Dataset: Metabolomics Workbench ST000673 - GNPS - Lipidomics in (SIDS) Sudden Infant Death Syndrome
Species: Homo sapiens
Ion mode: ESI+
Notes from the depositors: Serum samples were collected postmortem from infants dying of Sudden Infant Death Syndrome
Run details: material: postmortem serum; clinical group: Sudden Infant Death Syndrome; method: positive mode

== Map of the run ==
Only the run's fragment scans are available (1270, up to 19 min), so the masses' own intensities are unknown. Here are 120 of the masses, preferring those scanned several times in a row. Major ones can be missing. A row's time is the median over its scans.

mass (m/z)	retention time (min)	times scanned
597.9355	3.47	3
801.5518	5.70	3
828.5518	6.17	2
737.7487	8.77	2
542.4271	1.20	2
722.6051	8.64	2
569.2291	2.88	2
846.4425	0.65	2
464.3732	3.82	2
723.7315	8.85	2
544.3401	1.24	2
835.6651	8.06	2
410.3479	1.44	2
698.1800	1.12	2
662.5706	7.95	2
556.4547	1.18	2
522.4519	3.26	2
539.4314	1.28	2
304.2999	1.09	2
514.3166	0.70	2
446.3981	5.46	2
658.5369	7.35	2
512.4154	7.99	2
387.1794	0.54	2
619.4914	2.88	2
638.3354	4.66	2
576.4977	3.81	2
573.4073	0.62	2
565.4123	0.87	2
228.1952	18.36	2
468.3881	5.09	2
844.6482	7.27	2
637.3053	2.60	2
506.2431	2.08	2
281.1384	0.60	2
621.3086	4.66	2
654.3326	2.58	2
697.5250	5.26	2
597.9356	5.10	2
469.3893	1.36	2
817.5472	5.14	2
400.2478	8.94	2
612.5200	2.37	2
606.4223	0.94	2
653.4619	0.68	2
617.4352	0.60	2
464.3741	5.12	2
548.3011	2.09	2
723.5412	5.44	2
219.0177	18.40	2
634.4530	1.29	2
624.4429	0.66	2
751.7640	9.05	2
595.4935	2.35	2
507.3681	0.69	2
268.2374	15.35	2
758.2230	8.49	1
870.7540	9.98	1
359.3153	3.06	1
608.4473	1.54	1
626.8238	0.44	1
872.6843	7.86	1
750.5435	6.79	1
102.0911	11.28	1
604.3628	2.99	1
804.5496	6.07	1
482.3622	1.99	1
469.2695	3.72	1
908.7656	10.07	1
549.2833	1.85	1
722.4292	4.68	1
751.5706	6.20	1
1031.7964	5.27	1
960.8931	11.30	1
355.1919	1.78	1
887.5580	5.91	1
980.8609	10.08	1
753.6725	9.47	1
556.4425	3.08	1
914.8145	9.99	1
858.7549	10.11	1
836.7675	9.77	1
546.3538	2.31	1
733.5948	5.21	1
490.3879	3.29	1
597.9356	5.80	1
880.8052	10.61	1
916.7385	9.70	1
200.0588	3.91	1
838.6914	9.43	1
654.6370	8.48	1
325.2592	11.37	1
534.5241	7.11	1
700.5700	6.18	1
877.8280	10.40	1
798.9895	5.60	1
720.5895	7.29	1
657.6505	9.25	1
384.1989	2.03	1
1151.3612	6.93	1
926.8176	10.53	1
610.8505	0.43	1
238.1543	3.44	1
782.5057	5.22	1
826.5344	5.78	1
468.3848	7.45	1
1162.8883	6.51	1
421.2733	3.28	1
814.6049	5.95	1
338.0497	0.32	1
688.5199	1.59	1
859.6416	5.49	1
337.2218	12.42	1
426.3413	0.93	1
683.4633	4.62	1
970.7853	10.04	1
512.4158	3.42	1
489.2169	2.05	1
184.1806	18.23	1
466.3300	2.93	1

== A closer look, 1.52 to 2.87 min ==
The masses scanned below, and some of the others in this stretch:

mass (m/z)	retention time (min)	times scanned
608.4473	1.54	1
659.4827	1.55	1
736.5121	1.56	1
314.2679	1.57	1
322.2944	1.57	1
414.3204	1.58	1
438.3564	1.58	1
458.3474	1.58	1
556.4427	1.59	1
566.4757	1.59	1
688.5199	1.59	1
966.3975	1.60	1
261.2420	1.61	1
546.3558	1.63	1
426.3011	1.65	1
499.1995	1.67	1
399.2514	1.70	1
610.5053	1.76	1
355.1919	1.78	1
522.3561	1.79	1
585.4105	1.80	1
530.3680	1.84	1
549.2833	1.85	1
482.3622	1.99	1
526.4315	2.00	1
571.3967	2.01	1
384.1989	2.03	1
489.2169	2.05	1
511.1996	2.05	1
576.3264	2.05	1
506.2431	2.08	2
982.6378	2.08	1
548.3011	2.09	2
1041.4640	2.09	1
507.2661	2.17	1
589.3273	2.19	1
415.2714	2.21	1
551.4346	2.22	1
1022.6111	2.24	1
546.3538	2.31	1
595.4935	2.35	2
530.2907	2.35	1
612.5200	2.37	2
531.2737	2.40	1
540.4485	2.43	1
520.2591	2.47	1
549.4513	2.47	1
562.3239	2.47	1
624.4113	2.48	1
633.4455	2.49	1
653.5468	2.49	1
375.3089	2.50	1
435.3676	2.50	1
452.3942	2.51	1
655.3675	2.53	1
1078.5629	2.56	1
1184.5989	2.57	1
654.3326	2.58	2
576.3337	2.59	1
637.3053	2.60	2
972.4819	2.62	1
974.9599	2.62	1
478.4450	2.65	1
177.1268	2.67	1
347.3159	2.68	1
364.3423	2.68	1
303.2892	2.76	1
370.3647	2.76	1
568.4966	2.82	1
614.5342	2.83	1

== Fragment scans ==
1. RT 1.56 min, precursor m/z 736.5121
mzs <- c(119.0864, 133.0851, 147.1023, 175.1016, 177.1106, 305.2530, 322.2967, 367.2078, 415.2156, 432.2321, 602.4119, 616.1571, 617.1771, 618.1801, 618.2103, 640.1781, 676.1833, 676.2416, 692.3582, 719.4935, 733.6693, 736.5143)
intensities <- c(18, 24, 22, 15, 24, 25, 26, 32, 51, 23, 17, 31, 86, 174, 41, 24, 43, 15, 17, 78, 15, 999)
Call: By mass alone: 147.1023 C7H15O3+, 119.0864 C9H11+. No confident formula. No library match.

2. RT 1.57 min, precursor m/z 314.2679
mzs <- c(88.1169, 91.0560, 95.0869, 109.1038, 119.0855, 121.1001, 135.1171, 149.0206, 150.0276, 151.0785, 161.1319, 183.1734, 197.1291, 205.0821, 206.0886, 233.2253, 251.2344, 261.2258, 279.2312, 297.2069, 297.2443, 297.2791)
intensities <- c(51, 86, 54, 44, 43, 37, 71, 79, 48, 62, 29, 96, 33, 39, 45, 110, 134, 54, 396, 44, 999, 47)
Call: Likely formula C18H32O3 ([M+NH4]+, ion C18H36NO3+). A better scan would help confirm this.
Assigned peaks: 119.0855 C9H11+; 135.1171 C10H15+; 279.2312 C18H31O2+ loss of H2O + NH3; 297.2443 C18H33O3+ loss of NH3

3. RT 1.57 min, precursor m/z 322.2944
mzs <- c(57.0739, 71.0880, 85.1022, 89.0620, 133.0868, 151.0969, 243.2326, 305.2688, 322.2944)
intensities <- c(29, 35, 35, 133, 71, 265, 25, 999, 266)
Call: [M+NH4]+ of C17H36O4; a weak lead is 2-[2-(2-undecoxyethoxy)ethoxy]ethanol, CCCCCCCCCCCOCCOCCOCCO or something close to it. Class: Organooxygen compounds.
Assigned peaks: 151.0969 C6H15O4+; 305.2688 C17H37O4+ loss of NH3; 322.2944 precursor

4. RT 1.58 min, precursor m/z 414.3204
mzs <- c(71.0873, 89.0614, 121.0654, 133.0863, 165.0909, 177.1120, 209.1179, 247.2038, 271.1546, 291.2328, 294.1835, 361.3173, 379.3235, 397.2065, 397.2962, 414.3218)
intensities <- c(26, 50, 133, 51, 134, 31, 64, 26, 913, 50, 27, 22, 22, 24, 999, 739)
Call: The ion is C23H44NO5+.
Assigned peaks: 121.0654 C8H9O+; 165.0909 C10H13O2+; 209.1179 C12H17O3+; 271.1546 C14H23O5+; 397.2962 C23H41O5+ loss of NH3; 414.3218 precursor

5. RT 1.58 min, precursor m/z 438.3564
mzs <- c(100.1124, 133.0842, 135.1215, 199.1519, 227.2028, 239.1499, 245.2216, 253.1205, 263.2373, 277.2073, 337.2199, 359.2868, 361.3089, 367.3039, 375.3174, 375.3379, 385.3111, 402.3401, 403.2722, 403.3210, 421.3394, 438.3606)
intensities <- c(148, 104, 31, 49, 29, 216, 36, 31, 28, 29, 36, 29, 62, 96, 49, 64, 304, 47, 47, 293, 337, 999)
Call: Best ion formula, uncertain: C26H48NO4+.

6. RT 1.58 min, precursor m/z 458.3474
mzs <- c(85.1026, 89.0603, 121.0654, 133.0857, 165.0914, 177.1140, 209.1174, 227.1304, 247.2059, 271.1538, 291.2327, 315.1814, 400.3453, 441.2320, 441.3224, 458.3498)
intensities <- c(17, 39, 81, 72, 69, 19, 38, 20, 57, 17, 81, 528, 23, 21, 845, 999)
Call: Likely formula C25H44O6 ([M+NH4]+, ion C25H48NO6+). Class: Benzene and substituted derivatives.
Assigned peaks: 121.0654 C8H9O+; 165.0914 C10H13O2+; 209.1174 C12H17O3+; 247.2059 C17H27O+; 315.1814 C16H27O6+; 441.3224 C25H45O6+ loss of NH3; 458.3498 precursor
Candidates for C25H44O6 [M+NH4]+, with the chance of each: CCCCCCC(C)(C)c1ccc(OCCOCCOCCOCCOCCO)cc1: 0.50; CCCCCCCCCc1ccc(OCCOCCOCCOCCOCCO)cc1: 0.06; CCC(C)CCC(CC)c1ccc(OCCOCCOCCOCCOCCO)cc1: 0.04; CCCCCC(C)(CC)c1ccc(OCCOCCOCCOCCOCCO)cc1: 0.04; other: 0.36

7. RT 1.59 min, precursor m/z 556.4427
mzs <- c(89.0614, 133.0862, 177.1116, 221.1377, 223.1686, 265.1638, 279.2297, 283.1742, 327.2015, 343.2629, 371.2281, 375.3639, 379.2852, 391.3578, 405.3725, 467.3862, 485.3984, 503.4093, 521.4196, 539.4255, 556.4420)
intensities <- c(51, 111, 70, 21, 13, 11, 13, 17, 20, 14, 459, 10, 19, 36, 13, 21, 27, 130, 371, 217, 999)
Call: [M+NH4]+ of C28H58O9; a weak lead is Octaethylene glycol monododecyl ether, CCCCCCCCCCCCOCCOCCOCCOCCOCCOCCOCCOCCO or something close to it.

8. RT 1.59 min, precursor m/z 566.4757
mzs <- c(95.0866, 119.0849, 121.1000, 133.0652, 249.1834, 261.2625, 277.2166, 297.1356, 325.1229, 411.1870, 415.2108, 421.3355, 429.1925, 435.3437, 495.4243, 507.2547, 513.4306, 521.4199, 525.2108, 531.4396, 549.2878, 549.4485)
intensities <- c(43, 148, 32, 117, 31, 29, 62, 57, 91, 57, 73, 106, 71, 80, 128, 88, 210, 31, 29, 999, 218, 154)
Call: Best ion formula, uncertain: C34H64NO5+.
Assigned peaks: 95.0866 C7H11+; 119.0849 C9H11+; 133.0652 C9H9O+; 277.2166 C18H29O2+; 513.4306 C34H57O3+ loss of 2 H2O + NH3; 531.4396 C34H59O4+ loss of H2O + NH3

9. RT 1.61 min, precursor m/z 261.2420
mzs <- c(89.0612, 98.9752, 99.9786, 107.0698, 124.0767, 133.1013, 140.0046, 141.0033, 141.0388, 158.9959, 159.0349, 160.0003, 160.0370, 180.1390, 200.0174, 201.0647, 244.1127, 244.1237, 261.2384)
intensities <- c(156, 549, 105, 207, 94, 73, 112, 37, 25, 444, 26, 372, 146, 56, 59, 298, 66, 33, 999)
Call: By mass alone: 107.0698 C4H11O3+. No confident formula. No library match.

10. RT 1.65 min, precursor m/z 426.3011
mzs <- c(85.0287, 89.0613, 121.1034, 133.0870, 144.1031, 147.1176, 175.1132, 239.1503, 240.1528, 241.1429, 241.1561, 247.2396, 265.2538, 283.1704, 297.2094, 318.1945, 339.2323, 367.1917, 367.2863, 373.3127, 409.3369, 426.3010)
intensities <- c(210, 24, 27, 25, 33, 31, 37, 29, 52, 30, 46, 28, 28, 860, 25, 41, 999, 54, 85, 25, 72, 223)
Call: The ion is C27H40NO3+.
Assigned peaks: 85.0287 C4H5O2+; 283.1704 C19H23O2+; 339.2323 C23H31O2+ loss of C4H9NO; 426.3010 precursor

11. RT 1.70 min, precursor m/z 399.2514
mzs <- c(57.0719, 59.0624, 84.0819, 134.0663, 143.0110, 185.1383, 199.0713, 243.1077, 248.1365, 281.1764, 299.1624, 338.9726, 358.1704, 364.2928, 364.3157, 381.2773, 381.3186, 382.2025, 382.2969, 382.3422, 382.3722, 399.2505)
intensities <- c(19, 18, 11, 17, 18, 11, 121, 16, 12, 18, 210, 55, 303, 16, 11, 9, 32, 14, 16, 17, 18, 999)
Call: Best ion formula, uncertain: C18H40O7P+.

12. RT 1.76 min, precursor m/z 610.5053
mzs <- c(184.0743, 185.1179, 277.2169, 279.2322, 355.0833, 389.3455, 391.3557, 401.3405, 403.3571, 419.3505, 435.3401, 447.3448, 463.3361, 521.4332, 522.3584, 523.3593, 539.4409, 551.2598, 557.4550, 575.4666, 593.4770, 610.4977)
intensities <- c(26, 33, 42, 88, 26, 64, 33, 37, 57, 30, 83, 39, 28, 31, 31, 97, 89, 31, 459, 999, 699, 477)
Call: Likely formula C36H64O6 ([M+NH4]+, ion C36H68NO6+).
Assigned peaks: 277.2169 C18H29O2+; 279.2322 C18H31O2+; 403.3571 C27H47O2+; 557.4550 C36H61O4+ loss of 2 H2O + NH3; 575.4666 C36H63O5+ loss of H2O + NH3; 593.4770 C36H65O6+ loss of NH3; 610.4977 precursor

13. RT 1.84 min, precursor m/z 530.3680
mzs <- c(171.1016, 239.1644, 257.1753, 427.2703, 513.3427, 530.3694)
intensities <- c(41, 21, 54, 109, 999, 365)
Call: Likely formula C28H48O8 ([M+NH4]+, ion C28H52NO8+).
Assigned peaks: 171.1016 C9H15O3+; 257.1753 C14H25O4+; 427.2703 C23H39O7+; 513.3427 C28H49O8+ loss of NH3; 530.3694 precursor
Candidates for C28H48O8 [M+NH4]+, with the chance of each: CC1(C)COC(=O)CCCCCCCC(=O)OCC(C)(C)COC(=O)CCCCCCCC(=O)OC1 (in silico): 0.14; other: 0.86

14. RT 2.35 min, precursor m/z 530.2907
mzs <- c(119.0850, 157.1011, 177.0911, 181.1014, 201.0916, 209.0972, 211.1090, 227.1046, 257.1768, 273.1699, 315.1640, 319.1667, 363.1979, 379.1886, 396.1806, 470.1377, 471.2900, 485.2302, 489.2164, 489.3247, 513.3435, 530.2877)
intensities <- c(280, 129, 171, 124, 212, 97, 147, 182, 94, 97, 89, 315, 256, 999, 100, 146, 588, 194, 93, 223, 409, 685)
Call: By mass alone: 157.1011 C12H13+, 119.0850 C9H11+. No confident formula. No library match.

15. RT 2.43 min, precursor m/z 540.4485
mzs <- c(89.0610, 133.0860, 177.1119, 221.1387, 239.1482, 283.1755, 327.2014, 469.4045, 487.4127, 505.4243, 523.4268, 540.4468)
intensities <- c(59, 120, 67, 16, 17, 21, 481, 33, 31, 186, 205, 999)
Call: Best ion formula, uncertain: C29H58N5O4+. This spectrum alone may not be enough to confirm it.
Assigned peaks: 283.1755 C13H23N4O3+; 327.2014 C15H27N4O4+; 540.4468 precursor

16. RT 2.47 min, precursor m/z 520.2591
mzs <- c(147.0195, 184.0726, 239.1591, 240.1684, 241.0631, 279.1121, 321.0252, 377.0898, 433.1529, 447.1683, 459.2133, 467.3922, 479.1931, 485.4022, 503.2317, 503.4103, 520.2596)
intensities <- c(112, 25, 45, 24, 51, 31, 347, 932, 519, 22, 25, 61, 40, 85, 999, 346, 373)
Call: No confident formula. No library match.

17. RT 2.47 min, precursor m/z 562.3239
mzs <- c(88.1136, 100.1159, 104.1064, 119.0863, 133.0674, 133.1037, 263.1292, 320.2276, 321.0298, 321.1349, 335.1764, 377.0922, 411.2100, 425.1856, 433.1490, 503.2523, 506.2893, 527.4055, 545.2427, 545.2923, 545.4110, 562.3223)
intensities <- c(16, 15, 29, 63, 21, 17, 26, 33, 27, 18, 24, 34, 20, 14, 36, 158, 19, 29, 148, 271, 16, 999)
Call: Mass differences fit C3H9N to 503.2523. By mass alone: 119.0863 C9H11+, 104.1064 C5H14NO+. No confident formula. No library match.

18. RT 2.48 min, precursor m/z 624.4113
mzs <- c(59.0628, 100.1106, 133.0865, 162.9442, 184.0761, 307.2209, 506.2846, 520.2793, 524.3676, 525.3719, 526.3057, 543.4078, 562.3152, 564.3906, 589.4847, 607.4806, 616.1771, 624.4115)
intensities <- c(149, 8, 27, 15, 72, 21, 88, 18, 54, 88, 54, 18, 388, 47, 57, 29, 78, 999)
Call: Mass differences fit C2H4O2 to 564.3906. By mass alone: 133.0865 C6H13O3+. No confident formula. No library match.

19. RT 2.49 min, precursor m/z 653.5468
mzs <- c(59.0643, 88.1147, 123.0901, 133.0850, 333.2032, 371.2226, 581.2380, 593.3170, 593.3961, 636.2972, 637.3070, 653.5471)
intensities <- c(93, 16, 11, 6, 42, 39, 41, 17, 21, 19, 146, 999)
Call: The ion is C38H73N2O6+. This ion alone may not settle the call.

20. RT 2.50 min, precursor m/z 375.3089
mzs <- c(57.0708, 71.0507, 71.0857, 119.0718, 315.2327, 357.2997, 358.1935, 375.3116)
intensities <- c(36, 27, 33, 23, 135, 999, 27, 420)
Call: Mass differences fit H2O to 357.2997. Tentative formulas, best first: C21H43O5+, score 0.95. The first would be C21H42O5 as [M+H]+. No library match.

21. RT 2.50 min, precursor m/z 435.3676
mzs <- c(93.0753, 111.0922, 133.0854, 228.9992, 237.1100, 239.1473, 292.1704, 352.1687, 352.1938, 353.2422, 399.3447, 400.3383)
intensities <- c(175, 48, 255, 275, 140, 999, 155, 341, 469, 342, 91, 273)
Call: The ion is C24H51O6+. A better scan would help confirm this.

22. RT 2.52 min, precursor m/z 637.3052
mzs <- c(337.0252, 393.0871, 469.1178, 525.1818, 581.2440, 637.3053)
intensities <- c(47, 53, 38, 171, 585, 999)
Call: Best ion formula, uncertain: C33H51O8P2+. This ion alone may not settle the call.
Assigned peaks: 393.0871 C15H23O8P2+; 469.1178 C21H27O8P2+; 525.1818 C25H35O8P2+; 581.2440 C29H43O8P2+ loss of C4H8; 637.3053 precursor

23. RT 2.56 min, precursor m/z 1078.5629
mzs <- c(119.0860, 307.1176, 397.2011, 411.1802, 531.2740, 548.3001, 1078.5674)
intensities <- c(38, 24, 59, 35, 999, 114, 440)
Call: Best ion formula, uncertain: C66H80NO12+. This ion alone may not settle the call. Some main peaks are unassigned, so the spectrum may be mixed.

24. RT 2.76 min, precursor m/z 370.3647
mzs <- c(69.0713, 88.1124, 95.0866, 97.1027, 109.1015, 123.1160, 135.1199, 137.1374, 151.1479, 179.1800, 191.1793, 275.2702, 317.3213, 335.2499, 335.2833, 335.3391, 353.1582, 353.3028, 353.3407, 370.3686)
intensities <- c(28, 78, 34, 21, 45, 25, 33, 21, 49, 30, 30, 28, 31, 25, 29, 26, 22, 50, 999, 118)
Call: Likely formula C23H44O2 ([M+NH4]+, ion C23H48NO2+).
Assigned peaks: 109.1015 C8H13+; 151.1479 C11H19+; 353.3407 C23H45O2+ loss of NH3; 370.3686 precursor

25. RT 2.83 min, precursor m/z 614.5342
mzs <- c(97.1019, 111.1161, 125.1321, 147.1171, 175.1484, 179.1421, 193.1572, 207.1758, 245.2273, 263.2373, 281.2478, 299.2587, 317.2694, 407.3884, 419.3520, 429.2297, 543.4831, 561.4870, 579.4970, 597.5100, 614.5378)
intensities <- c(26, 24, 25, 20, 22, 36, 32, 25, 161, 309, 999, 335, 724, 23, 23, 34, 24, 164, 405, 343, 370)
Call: Likely formula C36H68O6 ([M+NH4]+, ion C36H72NO6+).
Assigned peaks: 245.2273 C18H29+; 263.2373 C18H31O+; 281.2478 C18H33O2+; 299.2587 C18H35O3+; 317.2694 C18H37O4+; 561.4870 C36H65O4+ loss of 2 H2O + NH3; 579.4970 C36H67O5+ loss of H2O + NH3; 597.5100 C36H69O6+ loss of NH3; 614.5378 precursor

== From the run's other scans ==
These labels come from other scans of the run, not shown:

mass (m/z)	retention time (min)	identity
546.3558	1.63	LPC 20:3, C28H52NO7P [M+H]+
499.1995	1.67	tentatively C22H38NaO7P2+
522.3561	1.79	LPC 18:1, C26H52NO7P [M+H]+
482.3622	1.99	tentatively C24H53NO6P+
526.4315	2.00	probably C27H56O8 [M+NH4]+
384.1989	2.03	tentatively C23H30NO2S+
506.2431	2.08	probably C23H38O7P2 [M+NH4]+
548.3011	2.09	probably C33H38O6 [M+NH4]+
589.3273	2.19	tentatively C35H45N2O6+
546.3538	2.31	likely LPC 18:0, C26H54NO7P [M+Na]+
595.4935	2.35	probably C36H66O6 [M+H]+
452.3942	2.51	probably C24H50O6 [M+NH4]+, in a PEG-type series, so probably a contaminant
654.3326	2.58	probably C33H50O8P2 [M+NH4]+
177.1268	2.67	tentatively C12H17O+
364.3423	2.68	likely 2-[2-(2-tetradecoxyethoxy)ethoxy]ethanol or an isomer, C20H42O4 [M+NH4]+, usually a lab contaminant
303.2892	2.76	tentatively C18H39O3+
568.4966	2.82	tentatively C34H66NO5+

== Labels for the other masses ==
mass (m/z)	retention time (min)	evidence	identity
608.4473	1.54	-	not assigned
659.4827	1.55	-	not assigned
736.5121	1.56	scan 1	not assigned
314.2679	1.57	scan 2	probably C18H32O3 [M+NH4]+
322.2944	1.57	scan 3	tentatively 2-[2-(2-undecoxyethoxy)ethoxy]ethanol or an isomer, C17H36O4 [M+NH4]+, usually a lab contaminant
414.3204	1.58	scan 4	C23H44NO5+
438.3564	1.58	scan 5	tentatively C26H48NO4+
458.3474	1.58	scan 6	probably C25H44O6 [M+NH4]+
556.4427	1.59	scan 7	tentatively Octaethylene glycol monododecyl ether or an isomer, C28H58O9 [M+NH4]+, usually a lab contaminant
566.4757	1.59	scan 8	tentatively C34H64NO5+
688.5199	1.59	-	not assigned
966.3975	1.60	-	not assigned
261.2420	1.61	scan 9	not assigned
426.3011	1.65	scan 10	C27H40NO3+
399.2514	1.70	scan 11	tentatively C18H40O7P+
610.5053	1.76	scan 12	probably C36H64O6 [M+NH4]+
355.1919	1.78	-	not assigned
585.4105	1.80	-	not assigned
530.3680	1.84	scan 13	probably C28H48O8 [M+NH4]+
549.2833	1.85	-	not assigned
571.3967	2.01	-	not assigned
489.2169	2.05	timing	probably [M+H]+ of the molecule that gives 506.2431 (C23H38O7P2)
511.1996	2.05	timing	probably [M+Na]+ of the molecule that gives 506.2431 (C23H38O7P2)
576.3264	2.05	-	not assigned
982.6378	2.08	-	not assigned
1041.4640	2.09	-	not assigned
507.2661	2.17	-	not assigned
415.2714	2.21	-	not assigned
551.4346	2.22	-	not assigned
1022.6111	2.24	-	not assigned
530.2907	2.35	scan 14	not assigned
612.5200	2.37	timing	probably [M+NH4]+ of the molecule that gives 595.4935 (C36H66O6)
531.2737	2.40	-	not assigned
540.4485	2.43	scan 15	tentatively C29H58N5O4+
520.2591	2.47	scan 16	not assigned
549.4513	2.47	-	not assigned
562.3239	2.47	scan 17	not assigned
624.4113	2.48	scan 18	not assigned
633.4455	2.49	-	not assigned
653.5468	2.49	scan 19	probably C38H73N2O6+
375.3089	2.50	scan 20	not assigned
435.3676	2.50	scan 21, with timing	probably [M+H]+ of the molecule that gives 452.3942 (C24H50O6), in a PEG-type series, so probably a contaminant
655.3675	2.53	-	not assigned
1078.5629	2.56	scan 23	tentatively C66H80NO12+ (the spectrum may be mixed)
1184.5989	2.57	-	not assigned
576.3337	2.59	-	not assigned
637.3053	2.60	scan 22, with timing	probably [M+H]+ of the molecule that gives 654.3326 (C33H50O8P2)
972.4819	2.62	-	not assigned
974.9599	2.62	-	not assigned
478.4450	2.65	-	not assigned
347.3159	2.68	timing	probably [M+H]+ of the molecule that gives 364.3423 (likely 2-[2-(2-tetradecoxyethoxy)ethoxy]ethanol or an isomer), usually a lab contaminant
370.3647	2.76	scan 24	probably C23H44O2 [M+NH4]+
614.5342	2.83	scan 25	probably C36H68O6 [M+NH4]+

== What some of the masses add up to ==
- At 2.08 min, 3 masses probably come from one molecule, C23H38O7P2: 506.2431 [M+NH4]+, 489.2169 [M+H]+ and 511.1996 [M+Na]+.
- At 2.35 min, 2 masses probably come from one molecule, C36H66O6: 595.4935 [M+H]+ and 612.5200 [M+NH4]+.
- At 2.51 min, 2 masses probably come from one molecule, C24H50O6, in a PEG-type series, so probably a contaminant: 452.3942 [M+NH4]+ and 435.3676 [M+H]+.
- At 2.58 min, 2 masses probably come from one molecule, C33H50O8P2: 654.3326 [M+NH4]+ and 637.3053 [M+H]+.
- At 2.68 min, 2 masses probably come from one molecule, likely 2-[2-(2-tetradecoxyethoxy)ethoxy]ethanol or an isomer (C20H42O4), usually a lab contaminant: 364.3423 [M+NH4]+ and 347.3159 [M+H]+.